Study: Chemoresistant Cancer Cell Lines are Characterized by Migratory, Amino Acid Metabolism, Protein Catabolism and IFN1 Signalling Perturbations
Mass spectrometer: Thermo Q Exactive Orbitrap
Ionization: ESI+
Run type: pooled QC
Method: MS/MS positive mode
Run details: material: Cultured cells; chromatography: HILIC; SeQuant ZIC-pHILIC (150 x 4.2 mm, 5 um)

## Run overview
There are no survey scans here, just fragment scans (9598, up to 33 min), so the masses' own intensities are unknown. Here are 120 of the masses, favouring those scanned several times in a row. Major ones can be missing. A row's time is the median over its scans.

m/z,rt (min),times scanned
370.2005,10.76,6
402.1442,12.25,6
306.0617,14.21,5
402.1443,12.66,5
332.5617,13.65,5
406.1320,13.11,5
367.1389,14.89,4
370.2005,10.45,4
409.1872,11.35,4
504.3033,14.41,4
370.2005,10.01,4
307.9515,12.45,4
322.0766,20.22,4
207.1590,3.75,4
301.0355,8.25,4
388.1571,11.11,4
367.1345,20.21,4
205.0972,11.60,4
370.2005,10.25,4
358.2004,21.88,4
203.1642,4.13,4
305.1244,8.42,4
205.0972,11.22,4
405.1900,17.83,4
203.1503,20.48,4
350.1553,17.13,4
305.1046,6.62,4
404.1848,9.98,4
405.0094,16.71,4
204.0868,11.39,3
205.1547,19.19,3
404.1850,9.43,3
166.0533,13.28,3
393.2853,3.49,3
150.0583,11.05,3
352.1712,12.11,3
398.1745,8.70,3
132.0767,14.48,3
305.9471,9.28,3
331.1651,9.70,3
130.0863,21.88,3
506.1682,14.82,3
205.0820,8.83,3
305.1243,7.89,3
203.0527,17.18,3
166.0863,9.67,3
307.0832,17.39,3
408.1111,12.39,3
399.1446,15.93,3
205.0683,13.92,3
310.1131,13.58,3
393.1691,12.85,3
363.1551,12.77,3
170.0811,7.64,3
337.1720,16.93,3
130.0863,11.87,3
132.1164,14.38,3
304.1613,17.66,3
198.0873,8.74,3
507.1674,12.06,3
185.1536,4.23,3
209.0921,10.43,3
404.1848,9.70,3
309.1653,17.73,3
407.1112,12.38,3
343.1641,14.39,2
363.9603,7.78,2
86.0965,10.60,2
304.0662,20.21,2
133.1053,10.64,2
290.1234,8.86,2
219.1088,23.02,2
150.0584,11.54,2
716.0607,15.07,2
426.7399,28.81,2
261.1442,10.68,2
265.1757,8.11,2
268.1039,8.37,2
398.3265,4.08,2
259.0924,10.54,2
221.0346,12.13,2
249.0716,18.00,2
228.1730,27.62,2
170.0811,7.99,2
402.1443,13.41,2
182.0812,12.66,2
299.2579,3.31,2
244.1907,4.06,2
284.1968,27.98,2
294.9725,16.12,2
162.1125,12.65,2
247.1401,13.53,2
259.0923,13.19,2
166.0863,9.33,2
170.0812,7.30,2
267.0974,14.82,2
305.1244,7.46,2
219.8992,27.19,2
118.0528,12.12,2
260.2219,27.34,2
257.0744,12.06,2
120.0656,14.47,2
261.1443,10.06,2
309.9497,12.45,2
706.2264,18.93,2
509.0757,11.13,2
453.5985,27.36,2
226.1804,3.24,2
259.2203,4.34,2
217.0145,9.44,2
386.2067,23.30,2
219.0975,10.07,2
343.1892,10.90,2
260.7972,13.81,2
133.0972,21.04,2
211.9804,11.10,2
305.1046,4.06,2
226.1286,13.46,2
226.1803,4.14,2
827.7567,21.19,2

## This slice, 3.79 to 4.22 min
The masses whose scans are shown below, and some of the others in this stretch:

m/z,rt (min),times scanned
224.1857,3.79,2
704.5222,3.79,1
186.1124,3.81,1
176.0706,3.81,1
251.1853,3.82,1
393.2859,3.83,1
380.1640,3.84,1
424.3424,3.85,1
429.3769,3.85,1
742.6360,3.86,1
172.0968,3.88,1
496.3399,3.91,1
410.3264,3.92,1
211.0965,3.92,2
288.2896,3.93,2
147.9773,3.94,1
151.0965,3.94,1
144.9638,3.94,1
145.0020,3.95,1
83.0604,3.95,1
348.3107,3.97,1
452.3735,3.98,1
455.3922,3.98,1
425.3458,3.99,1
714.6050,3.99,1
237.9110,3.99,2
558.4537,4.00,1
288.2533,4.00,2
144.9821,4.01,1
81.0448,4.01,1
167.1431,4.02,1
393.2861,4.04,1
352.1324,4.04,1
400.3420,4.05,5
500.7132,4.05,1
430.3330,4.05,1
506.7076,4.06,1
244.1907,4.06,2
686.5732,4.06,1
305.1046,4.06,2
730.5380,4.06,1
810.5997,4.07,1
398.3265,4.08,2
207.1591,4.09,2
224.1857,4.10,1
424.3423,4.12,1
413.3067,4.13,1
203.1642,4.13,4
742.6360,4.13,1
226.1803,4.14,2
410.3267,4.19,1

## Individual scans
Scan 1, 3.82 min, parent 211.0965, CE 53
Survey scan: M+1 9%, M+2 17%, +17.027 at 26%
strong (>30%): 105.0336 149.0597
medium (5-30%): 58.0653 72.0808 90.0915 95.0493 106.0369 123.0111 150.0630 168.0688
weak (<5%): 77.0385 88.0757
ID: Tentatively 2-(2-Hydroxyethoxy)ethyl benzoate, O=C(OCCOCCO)c1ccccc1 (C11H14O4, [M+H]+). Class: Benzene and substituted derivatives.
Chance of each structure for C11H14O4 [M+H]+:
  2-(2-Hydroxyethoxy)ethyl benzoate, O=C(OCCOCCO)c1ccccc1 0.69
  other 0.31
Assigned peaks:
  149.0597 C9H9O2+ (loss of C2H6O2)
  105.0336 C7H5O+
  95.0493 C6H7O+
  77.0385 C6H5+

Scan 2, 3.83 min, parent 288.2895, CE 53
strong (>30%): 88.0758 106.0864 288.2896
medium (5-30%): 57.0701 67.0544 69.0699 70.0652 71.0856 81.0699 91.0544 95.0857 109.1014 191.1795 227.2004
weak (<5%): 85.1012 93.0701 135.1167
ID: Best ion formula, uncertain: C17H38NO2+. The spectrum may be mixed.
Assigned peaks:
  288.2896 C17H38NO2+ (precursor)
  135.1167 C10H15+
  109.1014 C8H13+
  106.0864 C4H12NO2+
  95.0857 C7H11+
  93.0701 C7H9+
  88.0758 C4H10NO+
  85.1012 C6H13+
  81.0699 C6H9+
  71.0856 C5H11+
  70.0652 C4H8N+
  69.0699 C5H9+
  67.0544 C5H7+
  57.0701 C4H9+

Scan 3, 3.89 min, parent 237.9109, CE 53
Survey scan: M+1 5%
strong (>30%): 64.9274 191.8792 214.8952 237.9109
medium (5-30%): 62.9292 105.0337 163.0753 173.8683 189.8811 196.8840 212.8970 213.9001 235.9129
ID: Reads as inorganic or metal-containing ion.

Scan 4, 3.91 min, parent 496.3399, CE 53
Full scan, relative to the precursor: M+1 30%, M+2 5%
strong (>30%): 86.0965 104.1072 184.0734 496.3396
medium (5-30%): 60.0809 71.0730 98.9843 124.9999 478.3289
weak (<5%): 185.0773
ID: Fragments are those of a lysophosphatidylcholine. Mass fits LPC 16:0, C24H50NO7P, as [M+H]+.
Assigned peaks:
  496.3396 C24H51NO7P+ (precursor)
  478.3289 C24H49NO6P+ (loss of H2O)
  184.0734 C5H15NO4P+
  124.9999 C2H6O4P+
  104.1072 C5H14NO+
  98.9843 H4O4P+
  86.0965 C5H12N+
  60.0809 C3H10N+

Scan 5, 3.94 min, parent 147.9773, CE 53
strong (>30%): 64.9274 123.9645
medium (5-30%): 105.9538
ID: Reads as inorganic or metal-containing ion. The spectrum may be mixed.

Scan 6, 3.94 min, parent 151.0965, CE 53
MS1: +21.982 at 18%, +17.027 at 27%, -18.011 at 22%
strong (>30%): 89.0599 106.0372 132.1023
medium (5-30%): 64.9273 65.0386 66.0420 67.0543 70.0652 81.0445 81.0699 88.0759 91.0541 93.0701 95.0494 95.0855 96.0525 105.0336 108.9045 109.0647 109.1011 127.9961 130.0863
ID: Low-mass fragments fit 89.0599 C4H9O2+, 88.0759 C4H10NO+, 81.0445 C4H5N2+, 70.0652 C4H8N+.

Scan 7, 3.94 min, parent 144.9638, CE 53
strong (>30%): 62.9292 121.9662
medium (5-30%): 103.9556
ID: Reads as inorganic or metal-containing ion. The spectrum may be mixed.

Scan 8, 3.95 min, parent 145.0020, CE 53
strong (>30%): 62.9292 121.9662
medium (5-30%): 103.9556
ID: Reads as inorganic or metal-containing ion. The spectrum may be mixed.

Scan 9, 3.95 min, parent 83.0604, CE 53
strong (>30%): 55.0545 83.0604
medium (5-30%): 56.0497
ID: C4H7N2+; most likely C4H6N2 as [M+H]+. No structure assigned.

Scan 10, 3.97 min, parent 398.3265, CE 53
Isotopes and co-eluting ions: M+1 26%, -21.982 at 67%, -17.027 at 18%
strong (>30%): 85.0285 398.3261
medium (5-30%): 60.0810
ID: The ion is C23H44NO4+. Class: Fatty Acyls.
Assigned peaks:
  398.3261 C23H44NO4+ (precursor)
  85.0285 C4H5O2+
  60.0810 C3H10N+

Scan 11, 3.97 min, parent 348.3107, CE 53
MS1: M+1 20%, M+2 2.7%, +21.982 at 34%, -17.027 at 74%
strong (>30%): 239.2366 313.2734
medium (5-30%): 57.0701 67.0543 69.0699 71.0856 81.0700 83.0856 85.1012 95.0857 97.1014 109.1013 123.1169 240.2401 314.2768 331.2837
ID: Tentative: MG 16:0 (C19H38O4, [M+NH4]+). Class: monoacylglycerol.
Assigned peaks:
  331.2837 C19H39O4+ (loss of NH3)
  313.2734 C19H37O3+ (loss of H2O + NH3)
  239.2366 C16H31O+
  123.1169 C9H15+
  109.1013 C8H13+
  97.1014 C7H13+
  95.0857 C7H11+
  85.1012 C6H13+
  83.0856 C6H11+
  81.0700 C6H9+
  71.0856 C5H11+

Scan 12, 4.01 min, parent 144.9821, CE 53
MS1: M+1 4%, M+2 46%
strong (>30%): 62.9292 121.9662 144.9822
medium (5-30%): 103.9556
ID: Reads as inorganic or metal-containing ion.

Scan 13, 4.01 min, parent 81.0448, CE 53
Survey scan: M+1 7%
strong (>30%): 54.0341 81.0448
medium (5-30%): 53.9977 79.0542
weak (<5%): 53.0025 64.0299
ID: Tentative formulas, best first: C4H5N2+, score 0.75. If right, neutral C4H4N2, [M+H]+. Mass differences fit HCN to 54.0341. Low-mass fragments fit 54.0341 C3H4N+.

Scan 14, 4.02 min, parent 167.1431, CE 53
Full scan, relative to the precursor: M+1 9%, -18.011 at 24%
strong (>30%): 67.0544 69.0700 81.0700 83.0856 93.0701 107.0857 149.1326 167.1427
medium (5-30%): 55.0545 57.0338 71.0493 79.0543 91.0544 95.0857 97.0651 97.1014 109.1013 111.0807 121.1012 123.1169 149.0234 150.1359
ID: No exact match. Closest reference: 12-Hydroxy lauric acid, O=C(O)CCCCCCCCCCCO ([M+H-2H2O]+ 181.1587), shifted by -14.0157 (-CH2). That gives C11H19O+. The link is tentative.
Assigned peaks:
  167.1427 C11H19O+ (precursor)
  149.1326 C11H17+ (loss of H2O)
  123.1169 C9H15+ (loss of C2H4O)
  121.1012 C9H13+ (loss of C2H6O)
  111.0807 C7H11O+ (loss of C4H8)
  109.1013 C8H13+ (loss of C3H6O)
  107.0857 C8H11+ (loss of C3H8O)
  97.1014 C7H13+ (loss of C4H6O)
  97.0651 C6H9O+ (loss of C5H10)
  95.0857 C7H11+ (loss of C4H8O)
  93.0701 C7H9+ (loss of C4H10O)
  91.0544 C7H7+
  83.0856 C6H11+ (loss of C5H8O)
  81.0700 C6H9+ (loss of C5H10O)
  79.0543 C6H7+ (loss of C5H12O)
  71.0493 C4H7O+ (loss of C7H12)
  69.0700 C5H9+ (loss of C6H10O)
  67.0544 C5H7+
  57.0338 C3H5O+
  55.0545 C4H7+

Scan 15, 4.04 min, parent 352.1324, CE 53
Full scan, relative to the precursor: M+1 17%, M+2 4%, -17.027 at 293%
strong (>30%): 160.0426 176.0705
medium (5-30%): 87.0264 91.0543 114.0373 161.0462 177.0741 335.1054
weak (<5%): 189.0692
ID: C16H18N2O4S, seen as [M+NH4]+. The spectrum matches Penicillin G, CC1(C)SC2C(NC(=O)Cc3ccccc3)C(=O)N2C1C(=O)O (MSI level 2). Belongs to Carboxylic acids and derivatives.
Assigned peaks:
  176.0705 C10H10NO2+
  160.0426 C6H10NO2S+
  114.0373 C5H8NS+
  91.0543 C7H7+ benzyl/tropylium

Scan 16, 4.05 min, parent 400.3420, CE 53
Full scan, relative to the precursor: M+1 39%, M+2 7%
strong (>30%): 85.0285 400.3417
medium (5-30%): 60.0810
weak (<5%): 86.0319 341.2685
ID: The ion is C23H46NO4+. Class: Fatty Acyls.
Assigned peaks:
  400.3417 C23H46NO4+ (precursor)
  341.2685 C20H37O4+ (loss of C3H9N)
  85.0285 C4H5O2+
  60.0810 C3H10N+

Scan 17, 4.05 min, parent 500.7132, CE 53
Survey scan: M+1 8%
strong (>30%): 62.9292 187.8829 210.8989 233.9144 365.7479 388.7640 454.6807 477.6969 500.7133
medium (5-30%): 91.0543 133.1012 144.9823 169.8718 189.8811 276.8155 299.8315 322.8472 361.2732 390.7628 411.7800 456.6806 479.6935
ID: Reads as inorganic or metal-containing ion.

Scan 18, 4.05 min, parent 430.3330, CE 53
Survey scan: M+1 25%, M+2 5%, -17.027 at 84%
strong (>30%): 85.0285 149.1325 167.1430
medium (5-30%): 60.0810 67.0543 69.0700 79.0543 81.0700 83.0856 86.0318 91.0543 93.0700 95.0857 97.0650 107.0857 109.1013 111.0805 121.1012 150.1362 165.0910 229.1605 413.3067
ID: Mass differences fit NH3 to 413.3067. Low-mass fragments fit 167.1430 C11H19O+, 149.1325 C11H17+, 121.1012 C9H13+, 111.0805 C7H11O+, 109.1013 C8H13+, 107.0857 C8H11+, 97.0650 C6H9O+, 95.0857 C7H11+, 93.0700 C7H9+, 91.0543 C7H7+, 85.0285 C4H5O2+, 83.0856 C6H11+, 81.0700 C6H9+, 79.0543 C6H7+, 69.0700 C5H9+, 67.0543 C5H7+, 60.0810 C3H10N+.

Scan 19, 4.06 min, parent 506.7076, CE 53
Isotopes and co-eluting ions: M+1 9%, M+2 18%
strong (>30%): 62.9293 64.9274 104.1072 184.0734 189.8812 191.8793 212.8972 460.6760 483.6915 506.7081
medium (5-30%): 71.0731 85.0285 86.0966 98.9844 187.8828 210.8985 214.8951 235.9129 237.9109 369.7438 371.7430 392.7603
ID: Reads as inorganic or metal-containing ion.

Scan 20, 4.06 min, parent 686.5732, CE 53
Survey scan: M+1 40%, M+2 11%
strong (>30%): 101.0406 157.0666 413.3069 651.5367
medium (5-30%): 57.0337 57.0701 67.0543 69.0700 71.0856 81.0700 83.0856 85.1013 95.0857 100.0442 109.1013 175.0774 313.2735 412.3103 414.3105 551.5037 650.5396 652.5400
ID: diacylglycerol; DG 16:0_24:6; C43H72O5; [M+NH4]+.
Assigned peaks:
  651.5367 C43H71O4+ (loss of H2O + NH3)
  551.5037 C35H67O4+
  313.2735 C19H37O3+
  109.1013 C8H13+
  95.0857 C7H11+
  85.1013 C6H13+
  83.0856 C6H11+
  81.0700 C6H9+
  71.0856 C5H11+
  69.0700 C5H9+
  67.0543 C5H7+
  57.0701 C4H9+
  57.0337 C3H5O+

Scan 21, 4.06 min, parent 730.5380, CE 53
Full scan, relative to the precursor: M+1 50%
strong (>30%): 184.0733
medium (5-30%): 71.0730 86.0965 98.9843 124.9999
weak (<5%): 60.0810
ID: PC 32:2, C40H76NO8P, [M+H]+; phosphatidylcholine by its class-specific fragments.
Assigned peaks:
  184.0733 C5H15NO4P+
  124.9999 C2H6O4P+
  98.9843 H4O4P+
  86.0965 C5H12N+
  60.0810 C3H10N+

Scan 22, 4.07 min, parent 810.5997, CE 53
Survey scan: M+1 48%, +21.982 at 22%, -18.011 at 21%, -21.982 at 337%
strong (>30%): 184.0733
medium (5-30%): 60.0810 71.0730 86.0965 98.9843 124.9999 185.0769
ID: Lipid: PC 38:4 (C46H84NO8P, [M+H]+).
Assigned peaks:
  184.0733 C5H15NO4P+
  124.9999 C2H6O4P+
  98.9843 H4O4P+
  86.0965 C5H12N+
  60.0810 C3H10N+

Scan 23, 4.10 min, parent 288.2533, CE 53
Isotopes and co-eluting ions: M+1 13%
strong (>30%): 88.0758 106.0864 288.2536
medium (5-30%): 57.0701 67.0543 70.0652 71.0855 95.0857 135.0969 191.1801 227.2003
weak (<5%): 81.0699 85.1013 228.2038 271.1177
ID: [M+H]+, C16H33NO3, CCCCCCCCCCCC(=O)N(CCO)CCO, Lauryl diethanolamide [level 2] The spectrum does not place double bonds or branches. (Lipids and lipid-like molecules / Fatty Acyls).
Assigned peaks:
  288.2536 C16H34NO3+ (precursor)
  227.2003 C14H27O2+ (loss of C2H7NO)
  106.0864 C4H12NO2+
  95.0857 C7H11+
  88.0758 C4H10NO+
  81.0699 C6H9+
  71.0855 C5H11+
  70.0652 C4H8N+
  67.0543 C5H7+
  57.0701 C4H9+

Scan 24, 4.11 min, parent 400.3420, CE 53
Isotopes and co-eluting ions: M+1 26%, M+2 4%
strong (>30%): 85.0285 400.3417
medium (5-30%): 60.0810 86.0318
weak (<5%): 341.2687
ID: The ion is C23H46NO4+. Class: Fatty Acyls.
Assigned peaks:
  400.3417 C23H46NO4+ (precursor)
  341.2687 C20H37O4+ (loss of C3H9N)
  85.0285 C4H5O2+
  60.0810 C3H10N+

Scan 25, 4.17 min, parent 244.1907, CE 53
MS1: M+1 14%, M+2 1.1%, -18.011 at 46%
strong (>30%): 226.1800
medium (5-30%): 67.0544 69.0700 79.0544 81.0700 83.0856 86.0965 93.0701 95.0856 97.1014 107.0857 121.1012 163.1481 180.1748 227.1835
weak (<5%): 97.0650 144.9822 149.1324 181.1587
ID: C13H26NO3+; most likely C13H25NO3 as [M+H]+. No structure assigned. Class: Fatty Acyls.
Chance of each structure for C13H25NO3 [M+H]+:
  13-amino-13-oxotridecanoic acid, NC(=O)CCCCCCCCCCCC(=O)O (in silico) 0.21
  other 0.79
Assigned peaks:
  226.1800 C13H24NO2+ (loss of H2O)
  181.1587 C12H21O+ (loss of CH5NO2)
  180.1748 C12H22N+ (loss of CH2O2 + H2O)
  163.1481 C12H19+
  149.1324 C11H17+
  121.1012 C9H13+
  107.0857 C8H11+
  97.1014 C7H13+
  97.0650 C6H9O+
  95.0856 C7H11+
  93.0701 C7H9+
  86.0965 C5H12N+
  83.0856 C6H11+
  81.0700 C6H9+
  79.0544 C6H7+
  69.0700 C5H9+
  67.0544 C5H7+

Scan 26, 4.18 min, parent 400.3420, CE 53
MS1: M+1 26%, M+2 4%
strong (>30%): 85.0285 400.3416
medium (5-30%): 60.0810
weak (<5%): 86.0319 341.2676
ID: The ion is C23H46NO4+. Class: Fatty Acyls.
Assigned peaks:
  400.3416 C23H46NO4+ (precursor)
  85.0285 C4H5O2+
  60.0810 C3H10N+

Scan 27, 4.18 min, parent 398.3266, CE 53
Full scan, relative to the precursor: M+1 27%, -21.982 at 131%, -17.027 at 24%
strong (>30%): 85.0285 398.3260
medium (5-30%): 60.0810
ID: The ion is C23H44NO4+. Class: Fatty Acyls.
Assigned peaks:
  398.3260 C23H44NO4+ (precursor)
  85.0285 C4H5O2+
  60.0810 C3H10N+

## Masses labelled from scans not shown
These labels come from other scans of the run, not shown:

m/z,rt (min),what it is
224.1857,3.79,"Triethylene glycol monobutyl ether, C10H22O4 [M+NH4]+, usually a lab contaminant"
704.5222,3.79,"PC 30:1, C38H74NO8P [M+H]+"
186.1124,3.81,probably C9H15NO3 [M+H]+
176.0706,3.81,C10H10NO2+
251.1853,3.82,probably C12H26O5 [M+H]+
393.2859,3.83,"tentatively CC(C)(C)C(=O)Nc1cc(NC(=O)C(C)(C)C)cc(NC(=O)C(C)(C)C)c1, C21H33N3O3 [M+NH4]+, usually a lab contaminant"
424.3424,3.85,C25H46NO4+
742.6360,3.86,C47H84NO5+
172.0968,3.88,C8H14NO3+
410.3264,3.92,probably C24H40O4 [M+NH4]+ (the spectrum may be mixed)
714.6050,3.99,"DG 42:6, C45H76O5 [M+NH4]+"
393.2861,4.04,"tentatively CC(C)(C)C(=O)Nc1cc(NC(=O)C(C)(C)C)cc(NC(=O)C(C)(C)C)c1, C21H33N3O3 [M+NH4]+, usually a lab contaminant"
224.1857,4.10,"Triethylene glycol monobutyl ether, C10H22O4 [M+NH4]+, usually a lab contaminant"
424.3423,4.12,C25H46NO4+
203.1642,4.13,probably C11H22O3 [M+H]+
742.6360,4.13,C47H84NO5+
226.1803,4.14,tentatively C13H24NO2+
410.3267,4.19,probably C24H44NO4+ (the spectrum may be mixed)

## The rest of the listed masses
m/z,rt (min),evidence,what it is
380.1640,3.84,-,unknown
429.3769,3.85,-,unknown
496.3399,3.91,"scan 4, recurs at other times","LPC 16:0, C24H50NO7P [M+H]+ (perhaps background, or a peak's tail)"
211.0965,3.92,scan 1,"tentatively 2-(2-Hydroxyethoxy)ethyl benzoate, C11H14O4 [M+H]+, usually a lab contaminant"
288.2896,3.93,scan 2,tentatively C17H38NO2+ (the spectrum may be mixed)
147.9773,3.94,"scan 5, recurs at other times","probably an inorganic or metal-containing ion (perhaps background, or a peak's tail)"
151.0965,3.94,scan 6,unknown
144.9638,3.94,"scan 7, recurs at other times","probably an inorganic or metal-containing ion (perhaps background, or a peak's tail)"
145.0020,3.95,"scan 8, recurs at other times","probably an inorganic or metal-containing ion (perhaps background, or a peak's tail)"
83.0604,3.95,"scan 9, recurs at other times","probably C4H6N2 [M+H]+ (perhaps background, or a peak's tail)"
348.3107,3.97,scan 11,"tentatively MG 16:0 or an isomer, C19H38O4 [M+NH4]+"
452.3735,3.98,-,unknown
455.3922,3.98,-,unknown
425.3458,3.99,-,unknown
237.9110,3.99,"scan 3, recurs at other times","probably an inorganic or metal-containing ion (perhaps background, or a peak's tail)"
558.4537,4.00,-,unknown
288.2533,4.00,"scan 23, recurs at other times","putatively Lauryl diethanolamide or an isomer, C16H33NO3 [M+H]+, usually a lab contaminant (perhaps background, or a peak's tail)"
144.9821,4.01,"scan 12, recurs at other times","probably an inorganic or metal-containing ion (perhaps background, or a peak's tail)"
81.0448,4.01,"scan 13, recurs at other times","unknown (perhaps background, or a peak's tail)"
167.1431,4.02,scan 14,C11H19O+
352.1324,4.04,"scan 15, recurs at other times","putatively Penicillin G, C16H18N2O4S [M+NH4]+ (perhaps background, or a peak's tail)"
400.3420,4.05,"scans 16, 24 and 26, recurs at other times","C23H46NO4+ (perhaps background, or a peak's tail)"
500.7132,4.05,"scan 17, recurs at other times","probably an inorganic or metal-containing ion (perhaps background, or a peak's tail)"
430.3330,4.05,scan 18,unknown
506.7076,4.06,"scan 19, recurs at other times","probably an inorganic or metal-containing ion (perhaps background, or a peak's tail)"
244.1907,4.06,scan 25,probably C13H25NO3 [M+H]+
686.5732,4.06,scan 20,"DG 16:0_24:6, C43H72O5 [M+NH4]+"
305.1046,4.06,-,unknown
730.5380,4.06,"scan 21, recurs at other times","PC 32:2, C40H76NO8P [M+H]+ (perhaps background, or a peak's tail)"
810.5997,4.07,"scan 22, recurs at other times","PC 38:4, C46H84NO8P [M+H]+ (perhaps background, or a peak's tail)"
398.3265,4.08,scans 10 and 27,C23H44NO4+
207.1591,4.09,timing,"probably [M+H]+ of the molecule that gives 224.1857 (Triethylene glycol monobutyl ether), usually a lab contaminant"
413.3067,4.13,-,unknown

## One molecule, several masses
- At 4.10 min, 2 masses probably come from one molecule, Triethylene glycol monobutyl ether (C10H22O4), usually a lab contaminant: 224.1857 [M+NH4]+ and 207.1591 [M+H]+.